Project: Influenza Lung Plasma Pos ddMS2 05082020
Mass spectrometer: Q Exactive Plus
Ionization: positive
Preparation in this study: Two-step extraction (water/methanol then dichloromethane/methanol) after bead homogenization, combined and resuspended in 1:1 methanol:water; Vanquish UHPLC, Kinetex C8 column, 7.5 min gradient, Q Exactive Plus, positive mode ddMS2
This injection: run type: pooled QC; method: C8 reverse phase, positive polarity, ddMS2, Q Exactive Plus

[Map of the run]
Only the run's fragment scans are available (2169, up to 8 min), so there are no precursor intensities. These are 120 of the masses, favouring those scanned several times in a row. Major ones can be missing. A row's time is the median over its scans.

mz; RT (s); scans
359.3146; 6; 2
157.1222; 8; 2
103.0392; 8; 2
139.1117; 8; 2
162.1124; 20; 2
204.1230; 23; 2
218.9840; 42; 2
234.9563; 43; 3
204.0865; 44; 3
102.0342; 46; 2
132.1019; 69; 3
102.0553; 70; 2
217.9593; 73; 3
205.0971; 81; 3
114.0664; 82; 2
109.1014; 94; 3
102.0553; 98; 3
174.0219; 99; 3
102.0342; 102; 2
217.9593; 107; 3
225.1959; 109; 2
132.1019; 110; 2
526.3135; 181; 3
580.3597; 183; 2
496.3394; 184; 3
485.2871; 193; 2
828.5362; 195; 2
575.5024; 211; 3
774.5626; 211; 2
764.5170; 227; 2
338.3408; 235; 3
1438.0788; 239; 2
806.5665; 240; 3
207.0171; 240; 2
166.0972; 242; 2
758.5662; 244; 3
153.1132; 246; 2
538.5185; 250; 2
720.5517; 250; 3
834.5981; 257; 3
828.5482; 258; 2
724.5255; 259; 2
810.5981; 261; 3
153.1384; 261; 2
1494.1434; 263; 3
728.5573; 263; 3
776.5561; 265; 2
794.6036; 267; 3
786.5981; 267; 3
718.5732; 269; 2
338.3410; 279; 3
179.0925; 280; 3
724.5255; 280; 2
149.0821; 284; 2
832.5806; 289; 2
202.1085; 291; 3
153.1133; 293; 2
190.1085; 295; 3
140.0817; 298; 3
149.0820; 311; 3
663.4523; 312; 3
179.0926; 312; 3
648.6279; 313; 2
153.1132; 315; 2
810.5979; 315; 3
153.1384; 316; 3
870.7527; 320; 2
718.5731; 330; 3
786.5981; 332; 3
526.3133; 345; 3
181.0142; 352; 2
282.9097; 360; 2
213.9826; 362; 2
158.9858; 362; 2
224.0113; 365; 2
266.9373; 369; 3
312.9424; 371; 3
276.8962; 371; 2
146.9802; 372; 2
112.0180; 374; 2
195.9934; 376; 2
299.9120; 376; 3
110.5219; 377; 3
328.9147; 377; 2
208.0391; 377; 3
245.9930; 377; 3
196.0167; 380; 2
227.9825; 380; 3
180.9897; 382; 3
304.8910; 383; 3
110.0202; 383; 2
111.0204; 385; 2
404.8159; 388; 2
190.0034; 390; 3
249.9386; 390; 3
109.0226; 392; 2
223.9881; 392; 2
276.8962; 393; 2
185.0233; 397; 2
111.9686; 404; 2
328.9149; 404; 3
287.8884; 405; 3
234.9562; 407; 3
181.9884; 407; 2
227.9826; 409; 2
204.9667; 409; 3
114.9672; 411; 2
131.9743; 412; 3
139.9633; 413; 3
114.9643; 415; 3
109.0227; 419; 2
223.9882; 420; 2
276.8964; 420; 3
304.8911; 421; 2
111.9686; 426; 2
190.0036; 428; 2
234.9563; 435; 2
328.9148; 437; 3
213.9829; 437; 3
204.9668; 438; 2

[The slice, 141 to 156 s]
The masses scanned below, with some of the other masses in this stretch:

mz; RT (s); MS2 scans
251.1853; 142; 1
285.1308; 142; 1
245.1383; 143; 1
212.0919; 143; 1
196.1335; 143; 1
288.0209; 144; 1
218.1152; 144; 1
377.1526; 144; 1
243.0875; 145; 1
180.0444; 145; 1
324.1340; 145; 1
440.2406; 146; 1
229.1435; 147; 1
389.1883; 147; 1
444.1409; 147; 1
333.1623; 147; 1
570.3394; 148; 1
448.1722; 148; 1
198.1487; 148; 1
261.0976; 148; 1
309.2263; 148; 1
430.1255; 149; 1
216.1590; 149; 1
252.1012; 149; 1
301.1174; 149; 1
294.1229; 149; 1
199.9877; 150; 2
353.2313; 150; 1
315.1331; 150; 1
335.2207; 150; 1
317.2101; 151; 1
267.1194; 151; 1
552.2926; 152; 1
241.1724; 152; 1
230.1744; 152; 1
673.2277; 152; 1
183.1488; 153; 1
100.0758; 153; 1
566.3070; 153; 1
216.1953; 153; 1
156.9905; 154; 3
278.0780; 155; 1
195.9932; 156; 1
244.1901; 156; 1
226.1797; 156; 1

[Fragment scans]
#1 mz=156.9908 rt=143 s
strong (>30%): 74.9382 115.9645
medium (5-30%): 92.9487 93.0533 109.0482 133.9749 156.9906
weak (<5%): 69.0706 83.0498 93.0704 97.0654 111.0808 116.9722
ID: Reads as inorganic or metal-containing ion. Confidence 0.80.

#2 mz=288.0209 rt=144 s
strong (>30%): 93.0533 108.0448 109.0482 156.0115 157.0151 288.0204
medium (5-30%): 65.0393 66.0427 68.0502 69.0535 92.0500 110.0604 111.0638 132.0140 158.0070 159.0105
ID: Tentative composition C10H11ClN3O3S+. This scan alone may not settle the call. Confidence 0.84.
Peak formulas, by exact mass: 288.0204: C10H11ClN3O3S+ precursor; 159.0105: C4H5N3O2S+•; 156.0115: C6H6NO2S+; 110.0604: C6H8NO+; 108.0448: C6H6NO+; 92.0500: C6H6N+; 68.0502: C4H6N+; 65.0393: C5H5+

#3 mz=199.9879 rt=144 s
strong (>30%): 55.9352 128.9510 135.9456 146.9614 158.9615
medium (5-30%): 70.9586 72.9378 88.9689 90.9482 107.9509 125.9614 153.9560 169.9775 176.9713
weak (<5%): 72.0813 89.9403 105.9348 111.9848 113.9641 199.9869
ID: Reads as inorganic or metal-containing ion. Confidence 0.80.

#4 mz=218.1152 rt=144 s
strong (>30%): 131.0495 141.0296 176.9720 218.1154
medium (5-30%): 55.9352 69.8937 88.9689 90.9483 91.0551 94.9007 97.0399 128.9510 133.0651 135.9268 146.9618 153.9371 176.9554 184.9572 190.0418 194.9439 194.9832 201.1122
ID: The ion is C11H17NNaO2+. Another ion of the same compound would help confirm this.

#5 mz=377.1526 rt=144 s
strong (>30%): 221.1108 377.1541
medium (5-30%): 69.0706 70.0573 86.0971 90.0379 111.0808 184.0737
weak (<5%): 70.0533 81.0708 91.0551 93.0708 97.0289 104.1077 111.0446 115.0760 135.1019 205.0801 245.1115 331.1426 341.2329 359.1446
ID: Tentative composition C19H25N2O4S+. Confidence 0.56.
Candidates for C19H24N2O4S [M+H]+, with the chance of each: CCC1(S(=O)(=O)c2cccc(C)c2)CCOC(c2nc(C3CC3)no2)C1: 8%; CCC1(S(=O)(=O)c2cccc(C)c2)CCOC(c2noc(C3CC3)n2)C1: 4%; something else: 88%
Peak formulas, by exact mass: 377.1541: C19H25N2O4S+ precursor; 359.1446: C19H23N2O3S+ (loss of H2O); 245.1115: C14H17N2S+; 221.1108: C12H17N2S+; 205.0801: C11H13N2S+; 135.1019: C6H15O3+; 115.0760: C6H11O2+; 111.0808: C7H11O+; 111.0446: C6H7O2+; 104.1077: C5H14NO+; 97.0289: C5H5O2+; 93.0708: C7H9+; 91.0551: C7H7+; 90.0379: C3H8NS+; 86.0971: C5H12N+; 81.0708: C6H9+; 69.0706: C5H9+

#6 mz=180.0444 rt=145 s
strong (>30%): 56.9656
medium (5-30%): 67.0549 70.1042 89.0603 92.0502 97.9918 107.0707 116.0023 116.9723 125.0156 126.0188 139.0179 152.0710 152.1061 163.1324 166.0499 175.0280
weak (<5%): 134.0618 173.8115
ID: Probably not a sample metabolite as such: calcium adduct ion, CaC6H10N3O+. This scan alone may not settle the call. Confidence 0.88.

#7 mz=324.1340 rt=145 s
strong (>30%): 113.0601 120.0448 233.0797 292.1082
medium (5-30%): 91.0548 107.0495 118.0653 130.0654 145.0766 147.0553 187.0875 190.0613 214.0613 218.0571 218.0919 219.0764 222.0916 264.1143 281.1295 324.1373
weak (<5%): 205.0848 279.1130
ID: The ion is C18H18N3O3+. This scan alone may not settle the call. Confidence 0.94.
Peak formulas, by exact mass: 324.1373: C18H18N3O3+ precursor; 292.1082: C17H14N3O2+ (loss of CH4O); 281.1295: C17H17N2O2+ (loss of HNCO); 279.1130: C17H15N2O2+ (loss of CH3NO); 264.1143: C16H14N3O+ (loss of C2H4O2); 233.0797: C11H11N3O3+•; 222.0916: C15H12NO+; 219.0764: C11H11N2O3+; 218.0571: C10H8N3O3+; 214.0613: C11H8N3O2+; 190.0613: C9H8N3O2+; 187.0875: C11H11N2O+; 147.0553: C8H7N2O+; 145.0766: C9H9N2+; 130.0654: C9H8N+; 120.0448: C7H6NO+; 118.0653: C8H8N+; 113.0601: C6H9O2+; 107.0495: C7H7O+; 91.0548: C7H7+

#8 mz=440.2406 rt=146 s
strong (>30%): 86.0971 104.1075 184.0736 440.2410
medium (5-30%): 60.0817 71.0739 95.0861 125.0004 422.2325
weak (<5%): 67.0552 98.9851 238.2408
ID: A weak lead: PC 11:0, C19H38NO8P, [M+H]+. Confidence 0.95.
Peak formulas, by exact mass: 440.2410: C19H39NO8P+ precursor; 422.2325: C19H37NO7P+ (loss of H2O); 184.0736: C5H15NO4P+; 125.0004: C2H6O4P+; 104.1075: C5H14NO+; 95.0861: C7H11+; 86.0971: C5H12N+; 67.0552: C5H7+; 60.0817: C3H10N+

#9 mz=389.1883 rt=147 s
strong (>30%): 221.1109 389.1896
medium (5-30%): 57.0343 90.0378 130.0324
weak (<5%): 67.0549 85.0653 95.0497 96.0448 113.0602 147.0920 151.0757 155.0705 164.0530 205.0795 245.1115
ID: Ion C21H29N2O3S+, likely [M+H]+ of C21H28N2O3S; structure open. Confidence 0.84. Class: Benzene and substituted derivatives.
Peak formulas, by exact mass: 389.1896: C21H29N2O3S+ precursor; 245.1115: C14H17N2S+; 221.1109: C12H17N2S+; 205.0795: C11H13N2S+; 164.0530: C9H10NS+; 155.0705: C8H11O3+; 147.0920: C9H11N2+; 130.0324: C5H8NOS+; 113.0602: C6H9O2+; 95.0497: C6H7O+; 90.0378: C3H8NS+; 57.0343: C3H5O+

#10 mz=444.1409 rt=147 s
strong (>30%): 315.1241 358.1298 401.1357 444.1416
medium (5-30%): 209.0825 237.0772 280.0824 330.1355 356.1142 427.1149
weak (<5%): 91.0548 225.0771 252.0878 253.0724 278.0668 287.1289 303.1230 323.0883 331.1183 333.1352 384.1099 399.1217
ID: Reads as metal adduct ion. Confidence 0.58.

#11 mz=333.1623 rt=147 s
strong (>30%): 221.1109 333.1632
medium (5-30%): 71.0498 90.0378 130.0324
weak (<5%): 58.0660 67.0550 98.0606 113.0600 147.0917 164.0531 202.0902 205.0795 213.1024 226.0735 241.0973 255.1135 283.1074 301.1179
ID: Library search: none. Ranked ion formulas (unconfirmed): C18H25N2O2S+ 0.89. Top candidate: [M+H]+ of C18H24N2O2S. Assuming C18H25N2O2S+: assigned product ions: 255.1135 C15H15N2O2+, 241.0973 C14H13N2O2+, 221.1109 C12H17N2S+, 205.0795 C11H13N2S+, 202.0902 C9H16NO2S+, 164.0531 C9H10NS+, 147.0917 C9H11N2+, 130.0324 C5H8NOS+, 113.0600 C6H9O2+, 90.0378 C3H8NS+, 71.0498 C4H7O+, 58.0660 C3H8N+.

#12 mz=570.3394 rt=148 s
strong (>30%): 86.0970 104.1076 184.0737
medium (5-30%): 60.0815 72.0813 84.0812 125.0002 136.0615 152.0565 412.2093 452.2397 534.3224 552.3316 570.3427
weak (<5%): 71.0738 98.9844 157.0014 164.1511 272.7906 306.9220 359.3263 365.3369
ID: A weak lead: LPC 18:1;O3, C26H52NO10P, [M+H]+. This scan alone may not settle the call. Confidence 0.88.
Peak formulas, by exact mass: 570.3427: C26H53NO10P+ precursor; 552.3316: C26H51NO9P+ (loss of H2O); 534.3224: C26H49NO8P+ (loss of 2 H2O); 184.0737: C5H15NO4P+; 152.0565: C4H10NO5+; 136.0615: C4H10NO4+; 125.0002: C2H6O4P+; 104.1076: C5H14NO+; 98.9844: H4O4P+; 86.0970: C5H12N+; 84.0812: C5H10N+; 72.0813: C4H10N+; 60.0815: C3H10N+

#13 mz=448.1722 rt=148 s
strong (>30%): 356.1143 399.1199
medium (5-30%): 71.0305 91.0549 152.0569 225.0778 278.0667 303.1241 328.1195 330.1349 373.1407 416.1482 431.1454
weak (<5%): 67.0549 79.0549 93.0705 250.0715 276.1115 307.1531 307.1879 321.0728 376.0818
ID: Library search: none. Ranked ion formulas (unconfirmed): C21H26N3O8+ 0.23. Neutral losses: CH4O to 416.1482. By mass alone: 91.0549 C7H7+.

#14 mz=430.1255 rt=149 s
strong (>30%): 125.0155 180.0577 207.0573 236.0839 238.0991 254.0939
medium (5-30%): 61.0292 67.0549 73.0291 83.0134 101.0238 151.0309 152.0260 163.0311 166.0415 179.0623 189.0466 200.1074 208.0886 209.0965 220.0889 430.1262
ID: Ion C19H25ClNO8+, likely [M+H]+ of C19H24ClNO8; structure open. Confidence 0.80.
Candidates for C19H24ClNO8 [M+H]+, with the chance of each: CN(OC1OC(C(=O)O)C(O)C(O)C1O)C1(c2ccccc2Cl)CCCCC1=O (in silico): 15%; something else: 85%
Peak formulas, by exact mass: 430.1262: C19H25ClNO8+ precursor; 254.0939: C16H14O3+•; 238.0991: C16H14O2+•; 236.0839: C13H15ClNO+; 220.0889: C13H15ClN+; 209.0965: C15H13O+; 208.0886: C15H12O+•; 207.0573: C12H12ClO+; 200.1074: C13H14NO+; 189.0466: C12H10Cl+; 180.0577: C10H11ClN+; 179.0623: C11H12Cl+; 163.0311: C10H8Cl+; 152.0260: C8H7ClN+; 151.0309: C9H8Cl+; 125.0155: C7H6Cl+; 101.0238: C4H5O3+; 83.0134: C4H3O2+; 73.0291: C3H5O2+; 67.0549: C5H7+; 61.0292: C2H5O2+

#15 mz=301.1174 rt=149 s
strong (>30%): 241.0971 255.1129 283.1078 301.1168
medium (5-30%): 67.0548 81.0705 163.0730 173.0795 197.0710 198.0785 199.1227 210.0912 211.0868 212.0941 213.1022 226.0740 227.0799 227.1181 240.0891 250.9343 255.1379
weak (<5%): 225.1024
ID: Ion C16H17N2O4+, likely [M+H]+ of C16H16N2O4; structure open. Confidence 0.87.
Peak formulas, by exact mass: 301.1168: C16H17N2O4+ precursor; 283.1078: C16H15N2O3+ (loss of H2O); 255.1129: C15H15N2O2+ (loss of CH2O2); 227.1181: C14H15N2O+ (loss of C2H2O3); 226.0740: C13H10N2O2+•; 225.1024: C14H13N2O+ (loss of C2H4O3); 213.1022: C13H13N2O+ (loss of C3H4O3); 211.0868: C13H11N2O+ (loss of C3H6O3); 197.0710: C12H9N2O+; 163.0730: C5H11N2O4+; 81.0705: C6H9+; 67.0548: C5H7+

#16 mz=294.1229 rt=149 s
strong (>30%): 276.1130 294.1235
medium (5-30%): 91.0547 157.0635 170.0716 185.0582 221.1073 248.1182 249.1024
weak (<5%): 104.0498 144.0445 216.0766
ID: Ion C17H16N3O2+, likely [M+H]+ of C17H15N3O2; structure open. Confidence 0.99.
Candidates for C17H15N3O2 [M+H]+, with the chance of each: 4-(6-benzyl-4-hydroxy-5-iminopyrazin-2-yl)phenol, N=c1c(Cc2ccccc2)nc(-c2ccc(O)cc2)cn1O: 17%; something else: 83%
Peak formulas, by exact mass: 294.1235: C17H16N3O2+ precursor; 249.1024: C16H13N2O+ (loss of CH3NO); 248.1182: C16H14N3+ (loss of CH2O2); 221.1073: C15H13N2+ (loss of C2H3NO2); 170.0716: C10H8N3+; 144.0445: C9H6NO+; 104.0498: C7H6N+; 91.0547: C7H7+

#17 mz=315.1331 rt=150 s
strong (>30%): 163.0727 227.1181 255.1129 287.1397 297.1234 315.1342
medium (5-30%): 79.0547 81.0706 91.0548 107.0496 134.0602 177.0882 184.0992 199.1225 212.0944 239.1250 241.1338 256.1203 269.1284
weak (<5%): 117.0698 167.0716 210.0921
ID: Tentatively C=CC1=C(C)C(=O)NC1=Cc1[nH]c(C=O)c(CCC(=O)O)c1C or a related isomer (C17H18N2O4, [M+H]+). Confidence 0.51. Class: Tetrapyrroles and derivatives.
Candidates for C17H18N2O4 [M+H]+, with the chance of each: C=CC1=C(C)C(=O)NC1=Cc1[nH]c(C=O)c(CCC(=O)O)c1C: 41%; C=CC1=C(C)C(=Cc2[nH]c(C=O)c(CCC(=O)O)c2C)NC1=O: 23%; something else: 36%
Peak formulas, by exact mass: 315.1342: C17H19N2O4+ precursor; 287.1397: C16H19N2O3+ (loss of CO); 255.1129: C15H15N2O2+ (loss of C2H4O2); 241.1338: C15H17N2O+ (loss of C2H2O3); 227.1181: C14H15N2O+ (loss of C3H4O3); 210.0921: C14H12NO+; 177.0882: C6H13N2O4+; 167.0716: C9H11O3+; 163.0727: C5H11N2O4+; 134.0602: C8H8NO+; 117.0698: C9H9+; 107.0496: C7H7O+; 91.0548: C7H7+; 81.0706: C6H9+; 79.0547: C6H7+

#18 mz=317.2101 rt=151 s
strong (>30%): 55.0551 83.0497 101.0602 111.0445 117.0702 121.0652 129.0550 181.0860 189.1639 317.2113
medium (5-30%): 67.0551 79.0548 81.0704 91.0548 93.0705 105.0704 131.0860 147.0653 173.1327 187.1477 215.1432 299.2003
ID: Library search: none. No formula scored well. Neutral losses: H2O to 299.2003. By mass alone: 173.1327 C13H17+, 131.0860 C10H11+, 129.0550 C6H9O3+, 121.0652 C8H9O+, 117.0702 C9H9+, 111.0445 C6H7O2+, 105.0704 C8H9+, 101.0602 C5H9O2+, 93.0705 C7H9+, 91.0548 C7H7+, 83.0497 C5H7O+, 81.0704 C6H9+, 79.0548 C6H7+, 67.0551 C5H7+, 55.0551 C4H7+.

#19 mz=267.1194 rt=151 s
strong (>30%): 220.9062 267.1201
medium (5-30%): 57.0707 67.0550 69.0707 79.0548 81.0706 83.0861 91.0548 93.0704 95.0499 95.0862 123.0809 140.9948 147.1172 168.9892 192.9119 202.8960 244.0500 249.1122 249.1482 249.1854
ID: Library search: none. No formula scored well. By mass alone: 123.0809 C8H11O+, 95.0862 C7H11+, 95.0499 C6H7O+, 93.0704 C7H9+, 91.0548 C7H7+, 83.0861 C6H11+, 81.0706 C6H9+, 79.0548 C6H7+, 69.0707 C5H9+, 67.0550 C5H7+, 57.0707 C4H9+.

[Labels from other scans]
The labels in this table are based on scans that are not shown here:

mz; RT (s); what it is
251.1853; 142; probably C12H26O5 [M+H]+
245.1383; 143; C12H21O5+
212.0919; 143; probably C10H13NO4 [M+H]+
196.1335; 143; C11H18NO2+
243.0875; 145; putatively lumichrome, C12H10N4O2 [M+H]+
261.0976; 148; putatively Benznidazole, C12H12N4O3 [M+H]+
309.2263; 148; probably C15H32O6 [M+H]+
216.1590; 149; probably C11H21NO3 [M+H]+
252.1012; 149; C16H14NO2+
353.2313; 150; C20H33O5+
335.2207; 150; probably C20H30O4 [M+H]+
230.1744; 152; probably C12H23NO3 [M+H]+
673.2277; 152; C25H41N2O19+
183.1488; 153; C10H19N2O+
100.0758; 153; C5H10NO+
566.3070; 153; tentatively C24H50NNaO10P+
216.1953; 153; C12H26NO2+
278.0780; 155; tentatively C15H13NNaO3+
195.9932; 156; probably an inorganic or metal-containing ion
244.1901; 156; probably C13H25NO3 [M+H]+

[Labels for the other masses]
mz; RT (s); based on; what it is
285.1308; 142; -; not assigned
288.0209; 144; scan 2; tentatively C10H11ClN3O3S+
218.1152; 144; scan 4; probably C11H17NNaO2+
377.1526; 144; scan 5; tentatively C19H25N2O4S+
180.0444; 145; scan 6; probably a calcium adduct ion
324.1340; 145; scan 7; probably C18H18N3O3+
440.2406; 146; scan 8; tentatively PC 11:0, C19H38NO8P [M+H]+
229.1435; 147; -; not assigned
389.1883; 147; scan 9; probably C21H28N2O3S [M+H]+
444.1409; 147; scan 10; probably a metal adduct ion
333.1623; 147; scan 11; not assigned
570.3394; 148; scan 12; tentatively LPC 18:1;O3, C26H52NO10P [M+H]+
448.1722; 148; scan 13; not assigned
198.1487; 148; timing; probably [M+H-H2O]+ of the molecule that gives 216.1590 (C11H21NO3)
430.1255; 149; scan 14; probably C19H24ClNO8 [M+H]+
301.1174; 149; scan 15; probably C16H16N2O4 [M+H]+
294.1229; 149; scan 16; probably C17H15N3O2 [M+H]+
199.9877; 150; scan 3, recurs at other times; probably an inorganic or metal-containing ion (perhaps background, or a peak's tail)
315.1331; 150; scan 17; tentatively C=CC1=C(C)C(=O)NC1=Cc1[nH]c(C=O)c(CCC(=O)O)c1C or an isomer, C17H18N2O4 [M+H]+
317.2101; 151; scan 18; not assigned
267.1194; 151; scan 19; not assigned
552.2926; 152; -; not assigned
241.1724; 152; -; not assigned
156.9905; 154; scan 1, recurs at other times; probably an inorganic or metal-containing ion (perhaps background, or a peak's tail)
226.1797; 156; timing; probably [M+H-H2O]+ of the molecule that gives 244.1901 (C13H25NO3)

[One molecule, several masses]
- At 149 s, 2 masses probably come from one molecule, C11H21NO3: 216.1590 [M+H]+ and 198.1487 [M+H-H2O]+.
- At 156 s, 2 masses probably come from one molecule, C13H25NO3: 244.1901 [M+H]+ and 226.1797 [M+H-H2O]+.